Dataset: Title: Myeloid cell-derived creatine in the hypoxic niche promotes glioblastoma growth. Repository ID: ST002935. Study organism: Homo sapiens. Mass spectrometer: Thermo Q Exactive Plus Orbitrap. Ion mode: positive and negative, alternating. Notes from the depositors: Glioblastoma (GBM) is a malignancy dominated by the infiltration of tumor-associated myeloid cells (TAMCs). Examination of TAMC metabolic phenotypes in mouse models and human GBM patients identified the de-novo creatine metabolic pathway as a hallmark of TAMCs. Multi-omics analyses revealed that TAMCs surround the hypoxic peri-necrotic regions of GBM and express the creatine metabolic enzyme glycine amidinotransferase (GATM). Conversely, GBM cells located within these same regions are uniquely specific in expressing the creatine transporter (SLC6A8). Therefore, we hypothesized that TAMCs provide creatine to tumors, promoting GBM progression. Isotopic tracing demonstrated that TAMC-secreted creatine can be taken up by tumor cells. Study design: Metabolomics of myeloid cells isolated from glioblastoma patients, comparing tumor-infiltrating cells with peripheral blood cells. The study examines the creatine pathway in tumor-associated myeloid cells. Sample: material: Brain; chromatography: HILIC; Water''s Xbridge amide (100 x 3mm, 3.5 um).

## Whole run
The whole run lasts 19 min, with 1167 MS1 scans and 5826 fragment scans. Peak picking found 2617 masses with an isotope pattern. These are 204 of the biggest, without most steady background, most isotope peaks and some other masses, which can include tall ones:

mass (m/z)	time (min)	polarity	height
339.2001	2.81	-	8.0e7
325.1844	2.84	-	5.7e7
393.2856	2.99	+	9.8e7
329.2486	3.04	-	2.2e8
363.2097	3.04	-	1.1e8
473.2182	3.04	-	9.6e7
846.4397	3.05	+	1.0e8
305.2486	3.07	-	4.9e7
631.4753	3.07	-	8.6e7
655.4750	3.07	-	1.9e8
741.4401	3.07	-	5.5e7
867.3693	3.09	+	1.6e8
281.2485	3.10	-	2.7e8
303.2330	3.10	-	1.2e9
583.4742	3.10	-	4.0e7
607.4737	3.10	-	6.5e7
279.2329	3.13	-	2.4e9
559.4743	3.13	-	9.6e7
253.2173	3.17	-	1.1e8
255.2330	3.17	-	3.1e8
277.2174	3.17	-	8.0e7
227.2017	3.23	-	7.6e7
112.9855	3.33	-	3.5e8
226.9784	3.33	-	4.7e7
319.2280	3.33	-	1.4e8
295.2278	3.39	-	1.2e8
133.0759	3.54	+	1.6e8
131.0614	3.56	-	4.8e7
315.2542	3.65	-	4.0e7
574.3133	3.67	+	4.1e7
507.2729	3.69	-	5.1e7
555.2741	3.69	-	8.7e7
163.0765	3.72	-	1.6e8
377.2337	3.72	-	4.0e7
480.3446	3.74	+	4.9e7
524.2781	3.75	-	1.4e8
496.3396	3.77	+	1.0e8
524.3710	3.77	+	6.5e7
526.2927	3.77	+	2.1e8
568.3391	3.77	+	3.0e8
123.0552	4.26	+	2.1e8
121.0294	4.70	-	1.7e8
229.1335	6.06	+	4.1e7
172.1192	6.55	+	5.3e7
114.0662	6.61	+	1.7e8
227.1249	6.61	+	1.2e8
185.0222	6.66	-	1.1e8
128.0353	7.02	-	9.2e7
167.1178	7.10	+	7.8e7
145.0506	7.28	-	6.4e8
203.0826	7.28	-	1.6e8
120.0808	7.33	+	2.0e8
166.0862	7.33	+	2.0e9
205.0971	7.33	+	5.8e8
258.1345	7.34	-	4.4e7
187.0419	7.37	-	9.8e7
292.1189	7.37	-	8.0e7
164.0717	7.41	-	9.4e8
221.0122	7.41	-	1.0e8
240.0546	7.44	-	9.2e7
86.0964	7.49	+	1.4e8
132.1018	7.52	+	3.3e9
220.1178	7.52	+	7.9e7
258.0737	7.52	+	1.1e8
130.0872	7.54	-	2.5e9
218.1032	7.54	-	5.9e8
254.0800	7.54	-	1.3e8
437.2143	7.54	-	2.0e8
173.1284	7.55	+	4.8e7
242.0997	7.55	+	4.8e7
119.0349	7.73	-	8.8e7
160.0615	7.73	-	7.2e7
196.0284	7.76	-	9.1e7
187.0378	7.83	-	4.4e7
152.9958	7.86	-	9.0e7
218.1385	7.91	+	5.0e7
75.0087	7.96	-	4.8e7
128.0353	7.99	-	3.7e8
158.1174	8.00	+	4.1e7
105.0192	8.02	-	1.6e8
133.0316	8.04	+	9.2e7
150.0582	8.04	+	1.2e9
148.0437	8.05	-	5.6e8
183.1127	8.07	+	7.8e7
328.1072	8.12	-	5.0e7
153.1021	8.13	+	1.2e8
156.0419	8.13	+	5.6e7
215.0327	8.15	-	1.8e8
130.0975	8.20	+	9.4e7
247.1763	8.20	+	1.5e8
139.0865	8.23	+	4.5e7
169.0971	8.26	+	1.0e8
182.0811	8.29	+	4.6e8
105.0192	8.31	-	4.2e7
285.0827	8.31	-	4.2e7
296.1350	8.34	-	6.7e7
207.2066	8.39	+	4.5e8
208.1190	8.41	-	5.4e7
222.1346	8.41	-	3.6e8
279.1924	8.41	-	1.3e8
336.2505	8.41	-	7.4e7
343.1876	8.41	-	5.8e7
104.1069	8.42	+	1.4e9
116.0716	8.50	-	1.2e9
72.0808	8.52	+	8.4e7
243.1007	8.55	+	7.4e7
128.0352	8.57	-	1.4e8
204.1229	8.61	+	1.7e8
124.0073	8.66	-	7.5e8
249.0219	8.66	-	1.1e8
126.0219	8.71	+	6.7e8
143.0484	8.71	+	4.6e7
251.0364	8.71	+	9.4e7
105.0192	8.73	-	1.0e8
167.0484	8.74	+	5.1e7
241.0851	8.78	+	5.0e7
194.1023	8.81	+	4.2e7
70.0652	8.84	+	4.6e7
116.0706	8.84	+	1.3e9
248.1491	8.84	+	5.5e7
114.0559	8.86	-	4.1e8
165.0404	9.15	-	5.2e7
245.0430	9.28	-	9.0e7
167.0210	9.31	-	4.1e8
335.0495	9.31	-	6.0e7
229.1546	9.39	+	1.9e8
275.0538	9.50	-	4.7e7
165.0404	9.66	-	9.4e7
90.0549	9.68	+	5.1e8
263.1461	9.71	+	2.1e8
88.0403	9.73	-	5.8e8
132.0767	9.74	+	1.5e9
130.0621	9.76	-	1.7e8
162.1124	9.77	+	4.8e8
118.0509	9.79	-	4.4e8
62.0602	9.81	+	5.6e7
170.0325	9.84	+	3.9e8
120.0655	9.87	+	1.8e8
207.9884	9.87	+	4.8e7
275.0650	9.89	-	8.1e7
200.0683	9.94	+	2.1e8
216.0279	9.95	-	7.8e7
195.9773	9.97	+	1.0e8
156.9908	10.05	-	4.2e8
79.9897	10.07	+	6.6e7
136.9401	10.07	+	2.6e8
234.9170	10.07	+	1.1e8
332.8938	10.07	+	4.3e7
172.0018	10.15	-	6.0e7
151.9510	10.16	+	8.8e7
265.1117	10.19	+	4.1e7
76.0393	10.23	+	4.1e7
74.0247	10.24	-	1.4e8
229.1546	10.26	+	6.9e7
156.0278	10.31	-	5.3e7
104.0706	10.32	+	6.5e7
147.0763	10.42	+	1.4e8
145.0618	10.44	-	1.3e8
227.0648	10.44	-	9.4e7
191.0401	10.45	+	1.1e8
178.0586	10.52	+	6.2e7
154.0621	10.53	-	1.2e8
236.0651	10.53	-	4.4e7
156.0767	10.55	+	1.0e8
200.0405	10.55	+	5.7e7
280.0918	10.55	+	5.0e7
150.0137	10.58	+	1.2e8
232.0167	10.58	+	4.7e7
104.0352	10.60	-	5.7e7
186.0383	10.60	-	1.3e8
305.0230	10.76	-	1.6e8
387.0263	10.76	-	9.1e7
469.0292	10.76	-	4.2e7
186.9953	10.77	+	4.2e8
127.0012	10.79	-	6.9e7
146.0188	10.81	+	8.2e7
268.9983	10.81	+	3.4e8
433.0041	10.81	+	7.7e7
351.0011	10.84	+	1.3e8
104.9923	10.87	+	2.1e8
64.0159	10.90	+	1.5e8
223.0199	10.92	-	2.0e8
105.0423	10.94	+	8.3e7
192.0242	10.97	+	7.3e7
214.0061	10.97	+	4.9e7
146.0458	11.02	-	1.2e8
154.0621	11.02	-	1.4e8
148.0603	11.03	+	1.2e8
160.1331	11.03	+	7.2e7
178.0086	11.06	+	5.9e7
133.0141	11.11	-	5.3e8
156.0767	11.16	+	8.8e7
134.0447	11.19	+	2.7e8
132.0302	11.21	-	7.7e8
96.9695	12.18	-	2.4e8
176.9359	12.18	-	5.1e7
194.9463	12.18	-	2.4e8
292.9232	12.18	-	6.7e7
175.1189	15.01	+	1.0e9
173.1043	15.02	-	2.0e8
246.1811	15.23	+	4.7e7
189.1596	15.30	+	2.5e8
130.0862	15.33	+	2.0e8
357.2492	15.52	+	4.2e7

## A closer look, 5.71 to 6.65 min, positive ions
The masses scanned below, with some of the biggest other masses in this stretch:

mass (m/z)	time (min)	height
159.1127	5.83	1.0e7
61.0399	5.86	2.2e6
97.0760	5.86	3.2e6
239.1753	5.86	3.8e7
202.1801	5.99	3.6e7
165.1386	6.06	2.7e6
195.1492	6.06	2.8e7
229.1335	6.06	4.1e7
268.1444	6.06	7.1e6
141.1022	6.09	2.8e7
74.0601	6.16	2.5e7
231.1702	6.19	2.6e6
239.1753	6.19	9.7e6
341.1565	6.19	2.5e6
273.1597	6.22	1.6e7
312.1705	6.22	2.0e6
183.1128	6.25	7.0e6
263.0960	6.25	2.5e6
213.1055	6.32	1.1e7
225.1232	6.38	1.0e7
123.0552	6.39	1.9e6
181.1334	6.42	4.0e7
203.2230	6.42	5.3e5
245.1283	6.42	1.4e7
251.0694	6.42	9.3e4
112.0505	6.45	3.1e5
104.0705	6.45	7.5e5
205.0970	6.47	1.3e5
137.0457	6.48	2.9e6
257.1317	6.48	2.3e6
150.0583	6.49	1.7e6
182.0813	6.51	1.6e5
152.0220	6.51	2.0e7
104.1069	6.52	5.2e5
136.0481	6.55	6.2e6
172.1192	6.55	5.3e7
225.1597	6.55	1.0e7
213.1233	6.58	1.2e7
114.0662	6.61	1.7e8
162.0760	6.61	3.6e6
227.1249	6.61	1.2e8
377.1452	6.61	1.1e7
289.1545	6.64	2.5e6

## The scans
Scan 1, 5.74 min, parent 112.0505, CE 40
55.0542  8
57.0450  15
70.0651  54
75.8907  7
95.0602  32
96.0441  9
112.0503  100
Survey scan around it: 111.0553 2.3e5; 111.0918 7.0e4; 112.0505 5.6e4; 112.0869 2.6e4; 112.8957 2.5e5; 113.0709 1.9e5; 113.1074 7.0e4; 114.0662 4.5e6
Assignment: Likely formula C4H5N3O ([M+H]+, ion C4H6N3O+).

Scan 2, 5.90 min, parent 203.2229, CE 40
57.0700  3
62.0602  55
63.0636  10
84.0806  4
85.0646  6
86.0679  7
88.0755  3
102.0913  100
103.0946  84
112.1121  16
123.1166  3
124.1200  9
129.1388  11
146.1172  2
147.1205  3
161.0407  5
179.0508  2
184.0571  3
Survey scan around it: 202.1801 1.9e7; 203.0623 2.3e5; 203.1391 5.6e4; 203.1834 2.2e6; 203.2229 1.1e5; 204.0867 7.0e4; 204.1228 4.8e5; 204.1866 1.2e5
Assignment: The ion is C10H27N4+. The spectrum may be mixed.

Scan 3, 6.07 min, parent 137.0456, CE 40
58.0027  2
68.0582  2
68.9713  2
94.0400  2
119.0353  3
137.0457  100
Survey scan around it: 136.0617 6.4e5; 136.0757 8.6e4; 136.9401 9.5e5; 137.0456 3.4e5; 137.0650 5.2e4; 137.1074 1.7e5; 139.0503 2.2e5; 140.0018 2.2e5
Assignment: Likely formula C5H4N4O ([M+H]+, ion C5H5N4O+). The spectrum may be mixed.
Possible structures for C5H4N4O [M+H]+ (probability):
2-Hydroxypurine, O=c1ncc2[nH]cnc2[nH]1 0.37
Hypoxanthine, Oc1ncnc2nc[nH]c12 0.10
not listed 0.53
Peak formulas, by exact mass:
m/z 137.0457 C5H5N4O+ (precursor)
m/z 119.0353 C5H3N4+
m/z 94.0400 C4H4N3+

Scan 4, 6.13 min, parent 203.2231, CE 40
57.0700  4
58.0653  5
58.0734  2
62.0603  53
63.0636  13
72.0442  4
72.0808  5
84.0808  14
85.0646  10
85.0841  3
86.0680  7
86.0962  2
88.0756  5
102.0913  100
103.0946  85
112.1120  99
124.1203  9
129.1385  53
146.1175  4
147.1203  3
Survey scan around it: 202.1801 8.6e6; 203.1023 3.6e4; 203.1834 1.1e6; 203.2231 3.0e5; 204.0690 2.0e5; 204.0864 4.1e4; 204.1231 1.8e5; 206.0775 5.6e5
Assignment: The ion is C10H27N4+. The spectrum may be mixed.

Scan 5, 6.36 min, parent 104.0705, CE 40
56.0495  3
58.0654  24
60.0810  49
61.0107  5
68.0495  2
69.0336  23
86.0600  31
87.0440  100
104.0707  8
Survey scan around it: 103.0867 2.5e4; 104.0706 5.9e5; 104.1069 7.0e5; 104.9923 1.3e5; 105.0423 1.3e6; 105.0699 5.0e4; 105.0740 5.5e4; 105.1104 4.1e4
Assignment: The ion is C4H10NO2+. A better scan would help confirm this. The spectrum may be mixed.
Peak formulas, by exact mass:
m/z 104.0707 C4H10NO2+ (precursor)
m/z 87.0440 C4H7O2+
m/z 86.0600 C4H8NO+
m/z 69.0336 C4H5O+
m/z 60.0810 C3H10N+
m/z 58.0654 C3H8N+

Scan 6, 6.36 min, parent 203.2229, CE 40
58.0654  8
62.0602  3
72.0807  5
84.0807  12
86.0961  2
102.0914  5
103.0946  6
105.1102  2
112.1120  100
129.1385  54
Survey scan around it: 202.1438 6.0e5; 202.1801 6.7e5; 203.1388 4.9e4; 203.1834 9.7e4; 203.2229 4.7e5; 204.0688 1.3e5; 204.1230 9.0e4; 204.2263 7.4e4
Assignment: The ion is C10H27N4+. Some main peaks are unassigned, so the spectrum may be mixed.

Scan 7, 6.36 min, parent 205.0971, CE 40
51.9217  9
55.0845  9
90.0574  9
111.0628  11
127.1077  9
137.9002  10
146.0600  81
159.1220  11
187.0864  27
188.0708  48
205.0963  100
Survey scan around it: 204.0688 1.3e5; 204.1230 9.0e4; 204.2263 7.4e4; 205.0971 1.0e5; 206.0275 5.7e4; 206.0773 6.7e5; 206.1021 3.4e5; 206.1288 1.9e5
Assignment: Mass differences fit NH3 to 188.0708, H2O to 187.0864.

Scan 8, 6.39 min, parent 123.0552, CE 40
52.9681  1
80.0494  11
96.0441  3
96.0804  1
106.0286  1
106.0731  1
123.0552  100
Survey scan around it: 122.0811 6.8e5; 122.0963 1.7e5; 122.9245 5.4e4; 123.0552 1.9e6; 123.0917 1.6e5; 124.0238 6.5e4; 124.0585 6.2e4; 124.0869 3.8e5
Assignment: Likely Nicotinamide, NC(=O)c1cccnc1 (C6H6N2O, [M+H]+). Likely class: Pyridines and derivatives.
Possible structures for C6H6N2O [M+H]+ (probability):
Nicotinamide, NC(=O)c1cccnc1 0.86
not listed 0.14
Peak formulas, by exact mass:
m/z 123.0552 C6H7N2O+ (precursor)
m/z 106.0286 C6H4NO+
m/z 96.0441 C5H6NO+
m/z 80.0494 C5H6N+

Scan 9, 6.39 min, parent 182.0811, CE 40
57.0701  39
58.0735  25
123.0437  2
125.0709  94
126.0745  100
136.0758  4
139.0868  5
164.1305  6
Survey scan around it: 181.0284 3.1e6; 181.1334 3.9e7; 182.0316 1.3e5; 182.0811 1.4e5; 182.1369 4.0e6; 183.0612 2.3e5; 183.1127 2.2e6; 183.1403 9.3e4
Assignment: Ion formula probably C9H12NO3+. Some main peaks are unassigned, so the spectrum may be mixed. The spectrum may be mixed.

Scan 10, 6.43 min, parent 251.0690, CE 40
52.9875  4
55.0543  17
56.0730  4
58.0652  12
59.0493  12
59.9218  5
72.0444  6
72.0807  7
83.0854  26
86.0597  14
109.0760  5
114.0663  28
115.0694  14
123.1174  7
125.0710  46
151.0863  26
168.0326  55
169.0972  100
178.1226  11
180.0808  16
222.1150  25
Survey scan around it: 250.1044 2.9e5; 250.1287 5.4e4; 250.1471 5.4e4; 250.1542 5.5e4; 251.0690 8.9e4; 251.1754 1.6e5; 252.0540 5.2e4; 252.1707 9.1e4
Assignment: Candidate ion formulas, none certain: C8H15N2O5S+, score 0.13. Fragments with one fitting formula: 169.0972 C8H13N2O2+, 125.0710 C6H9N2O+, 109.0760 C6H9N2+, 86.0597 C4H8NO+, 83.0854 C6H11+, 72.0807 C4H10N+, 72.0444 C3H6NO+, 59.0493 C3H7O+, 58.0652 C3H8N+, 55.0543 C4H7+. The spectrum may be mixed.

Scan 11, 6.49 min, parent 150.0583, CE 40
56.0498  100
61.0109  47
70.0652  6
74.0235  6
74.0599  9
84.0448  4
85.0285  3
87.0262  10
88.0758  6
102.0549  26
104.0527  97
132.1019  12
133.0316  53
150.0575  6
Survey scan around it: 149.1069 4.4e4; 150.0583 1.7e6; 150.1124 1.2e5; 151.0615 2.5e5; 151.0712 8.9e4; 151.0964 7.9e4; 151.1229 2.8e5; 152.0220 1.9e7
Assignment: Neutral formula C5H11NO2S ([M+H]+); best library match Methionine, SMILES C(N)(CCSC)C(=O)O. Class: Organic acids and derivatives / Carboxylic acids and derivatives.
Peak formulas, by exact mass:
m/z 150.0575 C5H12NO2S+ (precursor)
m/z 133.0316 C5H9O2S+
m/z 104.0527 C4H10NS+
m/z 102.0549 C4H8NO2+
m/z 87.0262 C4H7S+
m/z 85.0285 C4H5O2+
m/z 84.0448 C4H6NO+
m/z 74.0599 C3H8NO+
m/z 74.0235 C2H4NO2+
m/z 61.0109 C2H5S+
m/z 56.0498 C3H6N+

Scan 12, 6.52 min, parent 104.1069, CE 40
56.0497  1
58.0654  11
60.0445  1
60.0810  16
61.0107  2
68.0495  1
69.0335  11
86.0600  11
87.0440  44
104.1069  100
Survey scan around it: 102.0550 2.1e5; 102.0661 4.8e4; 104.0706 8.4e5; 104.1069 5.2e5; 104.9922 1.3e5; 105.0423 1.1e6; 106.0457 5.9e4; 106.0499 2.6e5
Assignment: The ion is C5H14NO+. The spectrum may be mixed.

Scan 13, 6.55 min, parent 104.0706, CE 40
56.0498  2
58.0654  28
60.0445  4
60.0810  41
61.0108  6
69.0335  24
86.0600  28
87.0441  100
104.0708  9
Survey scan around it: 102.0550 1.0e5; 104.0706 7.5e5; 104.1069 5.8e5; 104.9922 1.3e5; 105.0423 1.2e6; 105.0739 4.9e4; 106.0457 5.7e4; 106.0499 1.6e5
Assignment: Likely formula C4H9NO2 ([M+H]+, ion C4H10NO2+).
Possible structures for C4H9NO2 [M+H]+ (probability):
gamma-Aminobutyric acid, NCCCC(=O)O 0.36
not listed 0.64
Peak formulas, by exact mass:
m/z 104.0708 C4H10NO2+ (precursor)
m/z 87.0441 C4H7O2+
m/z 86.0600 C4H8NO+
m/z 69.0335 C4H5O+
m/z 60.0810 C3H10N+
m/z 58.0654 C3H8N+

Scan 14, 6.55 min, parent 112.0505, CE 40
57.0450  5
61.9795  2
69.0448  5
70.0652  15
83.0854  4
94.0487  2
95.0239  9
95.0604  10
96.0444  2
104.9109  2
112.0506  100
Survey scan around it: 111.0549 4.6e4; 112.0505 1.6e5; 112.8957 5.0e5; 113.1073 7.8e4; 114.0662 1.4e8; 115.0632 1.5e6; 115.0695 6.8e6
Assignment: Likely formula C4H5N3O ([M+H]+, ion C4H6N3O+).

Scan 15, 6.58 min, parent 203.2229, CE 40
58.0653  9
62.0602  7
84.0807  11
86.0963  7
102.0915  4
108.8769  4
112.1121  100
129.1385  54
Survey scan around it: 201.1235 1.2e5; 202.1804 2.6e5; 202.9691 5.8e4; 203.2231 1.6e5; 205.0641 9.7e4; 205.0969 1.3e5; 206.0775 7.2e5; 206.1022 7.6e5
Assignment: The ion is C10H27N4+. Some main peaks are unassigned, so the spectrum may be mixed.

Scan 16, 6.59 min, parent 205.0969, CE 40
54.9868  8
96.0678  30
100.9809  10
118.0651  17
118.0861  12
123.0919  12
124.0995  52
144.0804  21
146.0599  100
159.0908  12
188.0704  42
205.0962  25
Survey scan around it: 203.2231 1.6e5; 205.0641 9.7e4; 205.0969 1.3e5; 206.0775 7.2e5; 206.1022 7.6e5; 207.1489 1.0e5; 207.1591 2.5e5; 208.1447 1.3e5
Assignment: Mass differences fit NH3 to 188.0704, CH2O2 to 159.0908. Fragments with one fitting formula: 144.0804 C10H10N+, 123.0919 C7H11N2+, 118.0651 C8H8N+.

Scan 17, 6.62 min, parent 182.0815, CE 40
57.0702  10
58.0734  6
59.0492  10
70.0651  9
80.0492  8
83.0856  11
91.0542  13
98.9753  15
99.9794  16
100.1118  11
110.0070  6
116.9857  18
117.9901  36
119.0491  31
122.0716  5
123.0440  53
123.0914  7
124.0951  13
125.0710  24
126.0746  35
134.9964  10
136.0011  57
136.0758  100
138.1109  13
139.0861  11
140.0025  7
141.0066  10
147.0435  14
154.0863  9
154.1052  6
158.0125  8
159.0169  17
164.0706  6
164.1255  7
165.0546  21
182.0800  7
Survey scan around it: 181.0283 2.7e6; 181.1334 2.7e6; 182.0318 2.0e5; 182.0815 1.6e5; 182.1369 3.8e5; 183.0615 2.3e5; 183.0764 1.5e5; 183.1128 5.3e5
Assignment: Ion formula probably C9H12NO3+. The spectrum may be mixed.

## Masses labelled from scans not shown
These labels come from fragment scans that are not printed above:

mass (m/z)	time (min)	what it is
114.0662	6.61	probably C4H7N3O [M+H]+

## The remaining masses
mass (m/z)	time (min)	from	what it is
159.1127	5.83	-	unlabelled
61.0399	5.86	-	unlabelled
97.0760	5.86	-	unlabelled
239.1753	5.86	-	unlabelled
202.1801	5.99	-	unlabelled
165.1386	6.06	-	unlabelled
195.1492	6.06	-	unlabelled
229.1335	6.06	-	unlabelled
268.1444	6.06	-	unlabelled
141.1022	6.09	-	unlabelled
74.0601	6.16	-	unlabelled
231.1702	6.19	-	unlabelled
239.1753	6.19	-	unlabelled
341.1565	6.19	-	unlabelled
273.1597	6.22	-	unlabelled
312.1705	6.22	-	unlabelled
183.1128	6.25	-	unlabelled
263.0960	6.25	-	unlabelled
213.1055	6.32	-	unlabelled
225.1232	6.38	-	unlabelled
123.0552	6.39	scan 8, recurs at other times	likely Nicotinamide, C6H6N2O [M+H]+ (perhaps background, or a peak's tail)
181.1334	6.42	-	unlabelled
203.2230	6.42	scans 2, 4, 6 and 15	probably C10H27N4+ (the spectrum may be mixed)
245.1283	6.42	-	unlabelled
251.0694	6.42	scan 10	unlabelled
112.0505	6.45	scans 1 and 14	probably C4H5N3O [M+H]+
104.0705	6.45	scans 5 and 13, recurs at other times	probably C4H9NO2 [M+H]+ (perhaps background, or a peak's tail)
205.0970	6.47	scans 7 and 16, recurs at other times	unlabelled (perhaps background, or a peak's tail)
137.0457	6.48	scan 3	probably C5H4N4O [M+H]+ (the spectrum may be mixed)
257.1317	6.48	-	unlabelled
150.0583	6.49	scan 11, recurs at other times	putatively Methionine, C5H11NO2S [M+H]+ (perhaps background, or a peak's tail)
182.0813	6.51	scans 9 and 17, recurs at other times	tentatively C9H12NO3+ (the spectrum may be mixed) (perhaps background, or a peak's tail)
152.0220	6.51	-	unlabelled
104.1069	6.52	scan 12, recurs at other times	probably C5H14NO+ (the spectrum may be mixed) (perhaps background, or a peak's tail)
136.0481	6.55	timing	probably [M+Na]+ of the molecule that gives 114.0662 (C4H7N3O)
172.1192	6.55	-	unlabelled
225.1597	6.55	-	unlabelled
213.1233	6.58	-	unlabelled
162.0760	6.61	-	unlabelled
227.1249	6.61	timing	probably [2M+H]+ of the molecule that gives 114.0662 (C4H7N3O)
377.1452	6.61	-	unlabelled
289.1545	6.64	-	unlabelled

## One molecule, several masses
- At 6.61 min, 3 masses probably come from one molecule, C4H7N3O: 114.0662 [M+H]+, 136.0481 [M+Na]+ and 227.1249 [2M+H]+.